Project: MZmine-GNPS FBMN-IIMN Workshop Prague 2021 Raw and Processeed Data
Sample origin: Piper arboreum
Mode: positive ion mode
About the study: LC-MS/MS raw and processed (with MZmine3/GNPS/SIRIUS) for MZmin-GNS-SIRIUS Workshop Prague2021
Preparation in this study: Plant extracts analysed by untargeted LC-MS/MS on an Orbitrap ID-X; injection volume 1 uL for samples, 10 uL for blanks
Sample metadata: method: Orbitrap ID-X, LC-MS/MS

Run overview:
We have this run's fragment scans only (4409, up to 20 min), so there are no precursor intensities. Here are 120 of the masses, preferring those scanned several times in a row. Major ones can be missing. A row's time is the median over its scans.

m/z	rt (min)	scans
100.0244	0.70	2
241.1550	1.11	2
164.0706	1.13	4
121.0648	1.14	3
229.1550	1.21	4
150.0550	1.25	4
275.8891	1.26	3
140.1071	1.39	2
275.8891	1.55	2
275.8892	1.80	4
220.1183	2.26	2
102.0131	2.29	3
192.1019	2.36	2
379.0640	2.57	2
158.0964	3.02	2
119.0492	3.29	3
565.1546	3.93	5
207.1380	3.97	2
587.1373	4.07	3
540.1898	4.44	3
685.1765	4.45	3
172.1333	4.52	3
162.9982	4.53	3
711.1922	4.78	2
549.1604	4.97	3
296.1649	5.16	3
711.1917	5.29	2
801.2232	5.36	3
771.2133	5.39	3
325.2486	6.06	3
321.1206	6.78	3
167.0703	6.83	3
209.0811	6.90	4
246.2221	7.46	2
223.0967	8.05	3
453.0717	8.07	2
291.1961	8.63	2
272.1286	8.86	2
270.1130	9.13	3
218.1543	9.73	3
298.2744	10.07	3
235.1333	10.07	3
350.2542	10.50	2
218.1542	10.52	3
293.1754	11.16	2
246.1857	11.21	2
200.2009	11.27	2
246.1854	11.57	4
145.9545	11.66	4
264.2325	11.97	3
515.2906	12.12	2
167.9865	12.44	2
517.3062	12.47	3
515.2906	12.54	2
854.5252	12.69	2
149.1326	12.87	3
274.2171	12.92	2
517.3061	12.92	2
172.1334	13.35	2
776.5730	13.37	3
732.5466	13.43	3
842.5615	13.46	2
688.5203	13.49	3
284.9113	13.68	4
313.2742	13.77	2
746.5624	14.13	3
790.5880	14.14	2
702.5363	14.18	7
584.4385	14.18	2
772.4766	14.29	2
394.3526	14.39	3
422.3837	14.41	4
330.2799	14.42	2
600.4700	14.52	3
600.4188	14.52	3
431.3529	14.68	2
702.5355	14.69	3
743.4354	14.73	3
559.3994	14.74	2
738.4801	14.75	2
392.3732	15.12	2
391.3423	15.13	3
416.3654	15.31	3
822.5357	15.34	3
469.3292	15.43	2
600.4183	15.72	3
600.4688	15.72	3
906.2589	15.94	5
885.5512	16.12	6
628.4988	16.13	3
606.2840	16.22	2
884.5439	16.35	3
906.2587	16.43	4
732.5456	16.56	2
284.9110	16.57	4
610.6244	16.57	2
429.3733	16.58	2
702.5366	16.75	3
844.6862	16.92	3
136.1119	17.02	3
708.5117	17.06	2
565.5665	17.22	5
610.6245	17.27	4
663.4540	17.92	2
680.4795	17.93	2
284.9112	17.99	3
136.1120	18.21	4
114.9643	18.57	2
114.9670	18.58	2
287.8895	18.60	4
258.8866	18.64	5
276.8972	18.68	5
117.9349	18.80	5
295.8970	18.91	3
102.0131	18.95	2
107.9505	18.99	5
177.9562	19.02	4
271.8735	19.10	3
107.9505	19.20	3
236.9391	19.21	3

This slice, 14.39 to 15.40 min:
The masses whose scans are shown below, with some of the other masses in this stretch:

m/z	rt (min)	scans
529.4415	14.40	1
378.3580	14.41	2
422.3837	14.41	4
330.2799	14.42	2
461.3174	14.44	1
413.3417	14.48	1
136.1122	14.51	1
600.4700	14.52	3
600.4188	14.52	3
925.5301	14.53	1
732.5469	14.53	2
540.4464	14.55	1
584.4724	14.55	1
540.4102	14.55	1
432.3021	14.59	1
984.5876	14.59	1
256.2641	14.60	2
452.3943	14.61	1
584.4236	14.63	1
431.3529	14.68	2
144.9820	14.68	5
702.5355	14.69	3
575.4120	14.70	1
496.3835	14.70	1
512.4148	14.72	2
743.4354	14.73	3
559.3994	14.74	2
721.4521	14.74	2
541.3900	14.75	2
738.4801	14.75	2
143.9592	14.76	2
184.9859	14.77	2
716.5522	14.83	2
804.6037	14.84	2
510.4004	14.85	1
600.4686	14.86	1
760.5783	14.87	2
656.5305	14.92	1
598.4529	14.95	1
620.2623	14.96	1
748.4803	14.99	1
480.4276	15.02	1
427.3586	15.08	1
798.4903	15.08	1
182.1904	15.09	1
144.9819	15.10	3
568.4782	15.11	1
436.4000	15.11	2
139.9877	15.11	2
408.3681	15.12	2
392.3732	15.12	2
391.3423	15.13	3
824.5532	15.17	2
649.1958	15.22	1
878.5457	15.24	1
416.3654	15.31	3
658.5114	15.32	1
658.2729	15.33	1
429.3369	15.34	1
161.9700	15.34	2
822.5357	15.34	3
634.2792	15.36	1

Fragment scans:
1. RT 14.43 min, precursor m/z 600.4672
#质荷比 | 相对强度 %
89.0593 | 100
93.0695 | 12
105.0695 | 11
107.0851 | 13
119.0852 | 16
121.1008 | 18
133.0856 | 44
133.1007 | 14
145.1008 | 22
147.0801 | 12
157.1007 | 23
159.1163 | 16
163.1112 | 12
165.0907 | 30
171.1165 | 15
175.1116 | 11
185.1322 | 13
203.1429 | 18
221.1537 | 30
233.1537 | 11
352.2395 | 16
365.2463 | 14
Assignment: Likely Polidocanol, CCCCCCCCCCCCOCCOCCOCCOCCOCCOCCOCCOCCOCCO or a close isomer (C30H62O10, [M+NH4]+). A better scan would help confirm this.
Annotated peaks:
89.0593 C4H9O2+
93.0695 C7H9+
105.0695 C8H9+
107.0851 C8H11+
119.0852 C9H11+
121.1008 C9H13+
133.0856 C6H13O3+
133.1007 C10H13+
145.1008 C11H13+
147.0801 C10H11O+
157.1007 C12H13+
159.1163 C12H15+
163.1112 C11H15O+
165.0907 C10H13O2+
171.1165 C13H15+
175.1116 C12H15O+
185.1322 C14H17+
203.1429 C14H19O+
221.1537 C14H21O2+
233.1537 C15H21O2+

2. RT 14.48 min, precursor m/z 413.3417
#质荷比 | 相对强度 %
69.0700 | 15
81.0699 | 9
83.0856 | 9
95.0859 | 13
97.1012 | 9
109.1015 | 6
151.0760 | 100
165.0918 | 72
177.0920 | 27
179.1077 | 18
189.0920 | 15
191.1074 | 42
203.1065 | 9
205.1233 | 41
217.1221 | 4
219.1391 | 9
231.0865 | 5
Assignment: Low-mass fragments fit 109.1015 C8H13+, 97.1012 C7H13+, 95.0859 C7H11+, 83.0856 C6H11+, 81.0699 C6H9+, 69.0700 C5H9+.

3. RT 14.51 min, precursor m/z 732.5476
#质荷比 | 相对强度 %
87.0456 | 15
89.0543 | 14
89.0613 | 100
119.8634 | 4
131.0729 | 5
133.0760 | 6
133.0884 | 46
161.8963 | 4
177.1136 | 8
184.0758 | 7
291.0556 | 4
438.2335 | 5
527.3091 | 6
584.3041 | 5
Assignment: Ion formula probably C36H78NO13+. The call may need more than this one scan. Some main peaks are unassigned, so the spectrum may be mixed.

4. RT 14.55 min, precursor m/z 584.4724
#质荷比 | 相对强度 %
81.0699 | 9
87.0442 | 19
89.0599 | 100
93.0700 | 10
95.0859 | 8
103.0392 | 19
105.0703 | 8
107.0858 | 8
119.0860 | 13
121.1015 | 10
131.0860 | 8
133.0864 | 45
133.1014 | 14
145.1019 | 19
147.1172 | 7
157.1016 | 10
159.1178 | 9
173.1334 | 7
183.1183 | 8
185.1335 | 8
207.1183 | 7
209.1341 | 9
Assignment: [M+NH4]+ of C30H62O9; a weak lead is CCCCCCCCCCCCCCOCCOCCOCCOCCOCCOCCOCCOCCO or something close to it. A better scan would help confirm this.
Annotated peaks:
81.0699 C6H9+
87.0442 C4H7O2+
89.0599 C4H9O2+
93.0700 C7H9+
95.0859 C7H11+
103.0392 C4H7O3+
105.0703 C8H9+
107.0858 C8H11+
119.0860 C9H11+
121.1015 C9H13+
131.0860 C10H11+
133.0864 C6H13O3+
133.1014 C10H13+
147.1172 C11H15+
157.1016 C12H13+

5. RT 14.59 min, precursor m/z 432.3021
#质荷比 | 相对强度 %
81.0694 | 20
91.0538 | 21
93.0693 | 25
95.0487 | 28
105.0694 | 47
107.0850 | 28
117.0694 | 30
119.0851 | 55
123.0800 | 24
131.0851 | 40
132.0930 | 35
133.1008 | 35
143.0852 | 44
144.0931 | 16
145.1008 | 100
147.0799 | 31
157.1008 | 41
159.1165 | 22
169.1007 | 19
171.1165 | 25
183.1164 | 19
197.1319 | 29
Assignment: Low-mass fragments fit 171.1165 C13H15+, 169.1007 C13H13+, 159.1165 C12H15+, 157.1008 C12H13+, 145.1008 C11H13+, 143.0852 C11H11+, 133.1008 C10H13+, 131.0851 C10H11+, 123.0800 C8H11O+, 119.0851 C9H11+, 117.0694 C9H9+, 107.0850 C8H11+, 105.0694 C8H9+, 95.0487 C6H7O+, 93.0693 C7H9+, 91.0538 C7H7+, 81.0694 C6H9+. Possible markers: 91.0538 (benzyl or tropylium). Tentative formulas, best first: C28H38N3O+ 0.27.

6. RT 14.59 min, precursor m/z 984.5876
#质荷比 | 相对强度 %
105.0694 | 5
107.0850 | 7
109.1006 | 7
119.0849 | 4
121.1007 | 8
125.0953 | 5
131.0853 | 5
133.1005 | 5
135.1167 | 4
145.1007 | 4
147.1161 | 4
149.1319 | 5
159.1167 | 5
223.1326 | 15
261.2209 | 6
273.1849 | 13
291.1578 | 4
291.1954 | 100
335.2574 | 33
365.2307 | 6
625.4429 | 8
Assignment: Low-mass fragments fit 121.1007 C9H13+, 109.1006 C8H13+, 107.0850 C8H11+.

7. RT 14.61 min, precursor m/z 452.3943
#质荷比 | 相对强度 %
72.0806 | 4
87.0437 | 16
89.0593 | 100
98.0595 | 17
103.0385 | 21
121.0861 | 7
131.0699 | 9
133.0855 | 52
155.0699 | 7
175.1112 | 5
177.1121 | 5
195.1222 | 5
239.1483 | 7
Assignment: [M+NH4]+ of C24H50O6; a weak lead is CCCCCCCCCCCCCCOCCOCCOCCOCCOCCO or something close to it.
Annotated peaks:
87.0437 C4H7O2+
103.0385 C4H7O3+
121.0861 C5H13O3+
131.0699 C6H11O3+
155.0699 C8H11O3+
175.1112 C12H15O+
195.1222 C8H19O5+
239.1483 C10H23O6+

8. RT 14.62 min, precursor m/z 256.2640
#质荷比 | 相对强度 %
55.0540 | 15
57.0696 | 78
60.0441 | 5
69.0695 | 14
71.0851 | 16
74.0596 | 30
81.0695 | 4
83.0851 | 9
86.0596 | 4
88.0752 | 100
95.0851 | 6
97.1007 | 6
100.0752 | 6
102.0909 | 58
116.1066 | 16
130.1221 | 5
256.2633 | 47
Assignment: C16H33NO, seen as [M+H]+. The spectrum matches Palmitamide, C(CCCCCCCCCC)CCCCC(N)=O (MSI level 2). Chain, branch and double-bond positions are not determined.
Annotated peaks:
55.0540 C4H7+
57.0696 C4H9+
69.0695 C5H9+
71.0851 C5H11+
74.0596 C3H8NO+
81.0695 C6H9+
83.0851 C6H11+
86.0596 C4H8NO+
88.0752 C4H10NO+
95.0851 C7H11+
97.1007 C7H13+
100.0752 C5H10NO+
102.0909 C5H12NO+
116.1066 C6H14NO+
130.1221 C7H16NO+
256.2633 C16H34NO+ precursor

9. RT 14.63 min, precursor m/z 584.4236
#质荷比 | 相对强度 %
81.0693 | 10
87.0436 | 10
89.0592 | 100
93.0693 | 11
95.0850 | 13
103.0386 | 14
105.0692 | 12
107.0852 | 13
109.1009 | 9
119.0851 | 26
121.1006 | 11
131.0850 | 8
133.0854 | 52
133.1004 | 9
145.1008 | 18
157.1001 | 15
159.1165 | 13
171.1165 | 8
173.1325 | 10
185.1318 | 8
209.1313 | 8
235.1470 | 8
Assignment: Low-mass fragments fit 173.1325 C13H17+, 171.1165 C13H15+, 159.1165 C12H15+, 157.1001 C12H13+, 145.1008 C11H13+, 133.1004 C10H13+, 133.0854 C6H13O3+, 131.0850 C10H11+, 121.1006 C9H13+, 119.0851 C9H11+, 109.1009 C8H13+, 107.0852 C8H11+, 105.0692 C8H9+, 103.0386 C4H7O3+, 95.0850 C7H11+, 93.0693 C7H9+, 89.0592 C4H9O2+, 87.0436 C4H7O2+, 81.0693 C6H9+. Possible markers: 133.0854 (polyethylene glycol unit), 89.0592 (polyethylene glycol unit).

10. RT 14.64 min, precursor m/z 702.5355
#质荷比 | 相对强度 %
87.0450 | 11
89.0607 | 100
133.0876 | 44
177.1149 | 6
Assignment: Ion formula probably C35H76NO12+.

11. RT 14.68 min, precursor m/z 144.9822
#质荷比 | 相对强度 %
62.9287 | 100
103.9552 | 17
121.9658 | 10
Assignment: Reads as inorganic or metal-containing ion.

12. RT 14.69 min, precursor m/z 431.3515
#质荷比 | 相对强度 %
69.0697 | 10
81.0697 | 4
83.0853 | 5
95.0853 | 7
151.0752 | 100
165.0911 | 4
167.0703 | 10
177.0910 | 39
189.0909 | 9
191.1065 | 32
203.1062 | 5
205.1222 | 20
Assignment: Composition C28H47O3+; not identified further.
Annotated peaks:
69.0697 C5H9+
81.0697 C6H9+
83.0853 C6H11+
95.0853 C7H11+
151.0752 C9H11O2+
165.0911 C10H13O2+
167.0703 C9H11O3+
177.0910 C11H13O2+
189.0909 C12H13O2+
191.1065 C12H15O2+
203.1062 C13H15O2+
205.1222 C13H17O2+

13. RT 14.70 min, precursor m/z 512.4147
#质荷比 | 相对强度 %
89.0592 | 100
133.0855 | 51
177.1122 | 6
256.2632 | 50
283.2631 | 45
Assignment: Ion formula probably C26H58NO8+.
Annotated peaks:
89.0592 C4H9O2+
133.0855 C6H13O3+
177.1122 C8H17O4+
256.2632 C16H34NO+

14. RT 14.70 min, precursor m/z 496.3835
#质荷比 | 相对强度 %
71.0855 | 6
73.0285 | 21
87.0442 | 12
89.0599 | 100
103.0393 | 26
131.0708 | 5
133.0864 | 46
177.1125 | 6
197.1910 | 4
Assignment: Ion C25H54NO8+, likely [M+NH4]+ of C25H50O8; structure open. A better scan would help confirm this.
Annotated peaks:
71.0855 C5H11+
73.0285 C3H5O2+
87.0442 C4H7O2+
89.0599 C4H9O2+
103.0393 C4H7O3+
131.0708 C6H11O3+
133.0864 C6H13O3+

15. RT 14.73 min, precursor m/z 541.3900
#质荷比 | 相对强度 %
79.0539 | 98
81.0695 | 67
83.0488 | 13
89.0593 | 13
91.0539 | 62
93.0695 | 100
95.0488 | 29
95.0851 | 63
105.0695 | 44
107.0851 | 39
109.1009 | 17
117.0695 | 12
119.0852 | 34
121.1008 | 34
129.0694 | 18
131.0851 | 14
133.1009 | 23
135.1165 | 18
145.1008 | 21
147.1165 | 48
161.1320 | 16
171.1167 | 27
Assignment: Ion formula probably C34H53O5+.
Annotated peaks:
79.0539 C6H7+
81.0695 C6H9+
83.0488 C5H7O+
91.0539 C7H7+
93.0695 C7H9+
95.0488 C6H7O+
95.0851 C7H11+
105.0695 C8H9+
107.0851 C8H11+
109.1009 C8H13+
117.0695 C9H9+
119.0852 C9H11+
121.1008 C9H13+
129.0694 C10H9+
131.0851 C10H11+
133.1009 C10H13+
135.1165 C10H15+
145.1008 C11H13+
147.1165 C11H15+
161.1320 C12H17+
171.1167 C13H15+

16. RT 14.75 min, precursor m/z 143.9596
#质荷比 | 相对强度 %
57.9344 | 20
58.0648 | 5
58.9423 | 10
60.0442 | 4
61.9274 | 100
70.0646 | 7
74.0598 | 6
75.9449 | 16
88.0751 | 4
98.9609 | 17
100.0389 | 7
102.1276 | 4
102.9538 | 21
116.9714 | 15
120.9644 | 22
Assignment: Reads as inorganic or metal-containing ion.

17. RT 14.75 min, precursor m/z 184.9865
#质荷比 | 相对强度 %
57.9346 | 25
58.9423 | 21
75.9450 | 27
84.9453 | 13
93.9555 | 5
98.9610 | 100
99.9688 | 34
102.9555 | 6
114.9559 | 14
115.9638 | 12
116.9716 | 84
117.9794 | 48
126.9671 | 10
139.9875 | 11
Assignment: Reads as inorganic or metal-containing ion.

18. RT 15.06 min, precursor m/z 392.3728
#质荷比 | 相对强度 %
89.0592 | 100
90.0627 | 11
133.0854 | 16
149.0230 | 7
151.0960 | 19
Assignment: [M+NH4]+ of C22H46O4; a weak lead is 2-[2-(2-hexadecoxyethoxy)ethoxy]ethanol, CCCCCCCCCCCCCCCCOCCOCCOCCO or something close to it.
Annotated peaks:
151.0960 C6H15O4+

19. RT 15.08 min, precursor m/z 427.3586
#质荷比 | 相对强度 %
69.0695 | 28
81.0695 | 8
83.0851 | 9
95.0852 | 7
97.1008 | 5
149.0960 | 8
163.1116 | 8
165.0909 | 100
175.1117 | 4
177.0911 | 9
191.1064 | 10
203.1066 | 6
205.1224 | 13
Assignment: [M+H]+ of C29H46O2; a weak lead is CC(C)=CCCC(C)=CCCC(C)CCCC1(C)CCc2c(C)c(O)c(C)c(C)c2O1 or something close to it. Likely class: Prenol lipids.
Annotated peaks:
69.0695 C5H9+
81.0695 C6H9+
83.0851 C6H11+
95.0852 C7H11+
97.1008 C7H13+
149.0960 C10H13O+
163.1116 C11H15O+
165.0909 C10H13O2+
175.1117 C12H15O+
177.0911 C11H13O2+
191.1064 C12H15O2+
203.1066 C13H15O2+
205.1224 C13H17O2+
Ranked candidates for C29H46O2 [M+H]+:
CC(C)=CCCC(C)=CCCC(C)CCCC1(C)CCc2c(C)c(O)c(C)c(C)c2O1, p=30%
something else, p=70%

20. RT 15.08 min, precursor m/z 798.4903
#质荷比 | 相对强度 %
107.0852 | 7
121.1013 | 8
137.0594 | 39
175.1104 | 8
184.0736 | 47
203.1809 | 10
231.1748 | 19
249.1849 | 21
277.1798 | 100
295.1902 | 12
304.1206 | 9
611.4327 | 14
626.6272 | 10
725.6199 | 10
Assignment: Low-mass fragments fit 121.1013 C9H13+, 107.0852 C8H11+.

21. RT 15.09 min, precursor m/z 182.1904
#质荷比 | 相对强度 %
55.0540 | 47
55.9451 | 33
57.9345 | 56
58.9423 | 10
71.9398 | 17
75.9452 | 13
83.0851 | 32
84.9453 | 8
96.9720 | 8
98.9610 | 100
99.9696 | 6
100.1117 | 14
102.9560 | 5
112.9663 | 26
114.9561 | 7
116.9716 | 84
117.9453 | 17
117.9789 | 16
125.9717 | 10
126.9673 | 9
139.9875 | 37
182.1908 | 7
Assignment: Composition C12H24N+; not identified further. Some main peaks are unassigned, so the spectrum may be mixed.

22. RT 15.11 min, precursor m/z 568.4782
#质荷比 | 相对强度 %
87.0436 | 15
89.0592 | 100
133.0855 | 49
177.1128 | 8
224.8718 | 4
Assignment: [M+NH4]+ of C30H62O8; a weak lead is CCCCCCCCCCCCCCCCOCCOCCOCCOCCOCCOCCOCCO or something close to it.
Annotated peaks:
87.0436 C4H7O2+

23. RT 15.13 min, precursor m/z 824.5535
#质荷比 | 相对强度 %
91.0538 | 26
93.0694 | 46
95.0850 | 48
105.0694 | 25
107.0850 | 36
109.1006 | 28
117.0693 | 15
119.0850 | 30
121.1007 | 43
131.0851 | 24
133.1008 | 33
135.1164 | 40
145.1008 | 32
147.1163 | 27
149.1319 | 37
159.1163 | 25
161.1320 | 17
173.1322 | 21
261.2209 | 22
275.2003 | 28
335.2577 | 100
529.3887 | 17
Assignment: Low-mass fragments fit 173.1322 C13H17+, 161.1320 C12H17+, 159.1163 C12H15+, 149.1319 C11H17+, 147.1163 C11H15+, 145.1008 C11H13+, 135.1164 C10H15+, 133.1008 C10H13+, 131.0851 C10H11+, 121.1007 C9H13+, 119.0850 C9H11+, 117.0693 C9H9+, 109.1006 C8H13+, 107.0850 C8H11+, 105.0694 C8H9+, 95.0850 C7H11+, 93.0694 C7H9+, 91.0538 C7H7+. Possible markers: 91.0538 (benzyl or tropylium).

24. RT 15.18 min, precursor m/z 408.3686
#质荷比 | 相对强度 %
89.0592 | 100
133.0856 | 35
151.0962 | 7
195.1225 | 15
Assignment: Ion C22H50NO5+, likely [M+NH4]+ of C22H46O5; structure open.
Annotated peaks:
151.0962 C6H15O4+
195.1225 C8H19O5+
Ranked candidates for C22H46O5 [M+NH4]+:
2-[2-[2-(2-tetradecoxyethoxy)ethoxy]ethoxy]ethanol, CCCCCCCCCCCCCCOCCOCCOCCOCCO, p=58%
something else, p=42%

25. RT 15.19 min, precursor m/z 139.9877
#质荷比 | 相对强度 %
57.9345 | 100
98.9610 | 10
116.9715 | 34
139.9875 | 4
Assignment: Reads as inorganic or metal-containing ion.

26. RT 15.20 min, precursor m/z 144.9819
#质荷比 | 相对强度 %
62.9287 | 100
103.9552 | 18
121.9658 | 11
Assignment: Reads as inorganic or metal-containing ion.

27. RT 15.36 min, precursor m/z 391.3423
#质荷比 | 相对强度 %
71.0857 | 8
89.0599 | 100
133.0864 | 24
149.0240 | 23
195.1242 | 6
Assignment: Appears at about the same time as scan 24, and together they fit one molecule, C22H46O5, as [M+NH4]+ there and [M+H]+ here. The ion is then C22H47O5+.
Annotated peaks:
71.0857 C5H11+

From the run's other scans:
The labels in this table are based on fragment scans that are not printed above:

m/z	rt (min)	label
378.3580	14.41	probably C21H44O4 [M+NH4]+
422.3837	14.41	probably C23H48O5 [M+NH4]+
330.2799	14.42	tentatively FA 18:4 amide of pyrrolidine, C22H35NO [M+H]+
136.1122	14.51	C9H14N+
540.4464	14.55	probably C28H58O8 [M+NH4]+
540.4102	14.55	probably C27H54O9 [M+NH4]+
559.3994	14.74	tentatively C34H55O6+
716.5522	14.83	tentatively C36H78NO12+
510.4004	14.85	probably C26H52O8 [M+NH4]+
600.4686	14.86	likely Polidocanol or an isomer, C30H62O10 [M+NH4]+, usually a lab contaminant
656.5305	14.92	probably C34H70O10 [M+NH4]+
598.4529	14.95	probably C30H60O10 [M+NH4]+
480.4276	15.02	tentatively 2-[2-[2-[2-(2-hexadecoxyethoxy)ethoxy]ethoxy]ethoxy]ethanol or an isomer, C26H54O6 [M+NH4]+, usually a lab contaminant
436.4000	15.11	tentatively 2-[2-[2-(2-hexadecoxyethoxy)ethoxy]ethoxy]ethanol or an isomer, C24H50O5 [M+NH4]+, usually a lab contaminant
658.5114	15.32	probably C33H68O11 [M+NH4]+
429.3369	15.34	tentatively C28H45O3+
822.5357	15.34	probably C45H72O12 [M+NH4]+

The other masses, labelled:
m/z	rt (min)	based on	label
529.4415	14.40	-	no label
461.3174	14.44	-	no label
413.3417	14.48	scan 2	no label
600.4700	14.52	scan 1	likely Polidocanol or an isomer, C30H62O10 [M+NH4]+, usually a lab contaminant
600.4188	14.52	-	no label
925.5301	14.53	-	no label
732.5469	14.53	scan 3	tentatively C36H78NO13+ (the spectrum may be mixed)
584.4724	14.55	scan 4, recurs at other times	tentatively CCCCCCCCCCCCCCOCCOCCOCCOCCOCCOCCOCCOCCO or an isomer, C30H62O9 [M+NH4]+, usually a lab contaminant (perhaps background, or a peak's tail)
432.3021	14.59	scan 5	no label
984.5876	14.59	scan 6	no label
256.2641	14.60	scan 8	putatively Palmitamide or an isomer, C16H33NO [M+H]+, usually a lab contaminant
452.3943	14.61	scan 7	tentatively CCCCCCCCCCCCCCOCCOCCOCCOCCOCCO or an isomer, C24H50O6 [M+NH4]+, usually a lab contaminant
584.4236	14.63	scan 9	no label
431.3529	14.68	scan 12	C28H47O3+
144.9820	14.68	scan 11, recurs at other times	probably an inorganic or metal-containing ion (perhaps background, or a peak's tail)
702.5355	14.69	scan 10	tentatively C35H76NO12+
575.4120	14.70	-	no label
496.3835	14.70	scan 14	probably C25H50O8 [M+NH4]+
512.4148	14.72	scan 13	tentatively C26H58NO8+
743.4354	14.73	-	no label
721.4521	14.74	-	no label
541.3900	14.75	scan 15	tentatively C34H53O5+
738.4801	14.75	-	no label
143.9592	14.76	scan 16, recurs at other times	probably an inorganic or metal-containing ion (perhaps background, or a peak's tail)
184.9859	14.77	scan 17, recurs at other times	probably an inorganic or metal-containing ion (perhaps background, or a peak's tail)
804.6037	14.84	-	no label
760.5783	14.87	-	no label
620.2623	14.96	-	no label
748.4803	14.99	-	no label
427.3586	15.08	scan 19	tentatively CC(C)=CCCC(C)=CCCC(C)CCCC1(C)CCc2c(C)c(O)c(C)c(C)c2O1 or an isomer, C29H46O2 [M+H]+
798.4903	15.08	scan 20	no label
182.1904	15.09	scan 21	probably C12H24N+ (the spectrum may be mixed)
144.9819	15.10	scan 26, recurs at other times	probably an inorganic or metal-containing ion (perhaps background, or a peak's tail)
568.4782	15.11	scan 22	tentatively CCCCCCCCCCCCCCCCOCCOCCOCCOCCOCCOCCOCCO or an isomer, C30H62O8 [M+NH4]+, usually a lab contaminant
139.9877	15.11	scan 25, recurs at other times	probably an inorganic or metal-containing ion (perhaps background, or a peak's tail)
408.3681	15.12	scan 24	probably C22H46O5 [M+NH4]+
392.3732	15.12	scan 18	tentatively 2-[2-(2-hexadecoxyethoxy)ethoxy]ethanol or an isomer, C22H46O4 [M+NH4]+, usually a lab contaminant
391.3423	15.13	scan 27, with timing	probably [M+H]+ of the molecule that gives 408.3681 (C22H46O5)
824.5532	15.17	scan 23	no label
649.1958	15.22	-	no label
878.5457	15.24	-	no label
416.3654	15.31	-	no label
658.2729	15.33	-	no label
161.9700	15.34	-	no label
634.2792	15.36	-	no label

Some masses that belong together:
- At 15.12 min, 2 masses probably come from one molecule, C22H46O5: 408.3681 [M+NH4]+ and 391.3423 [M+H]+.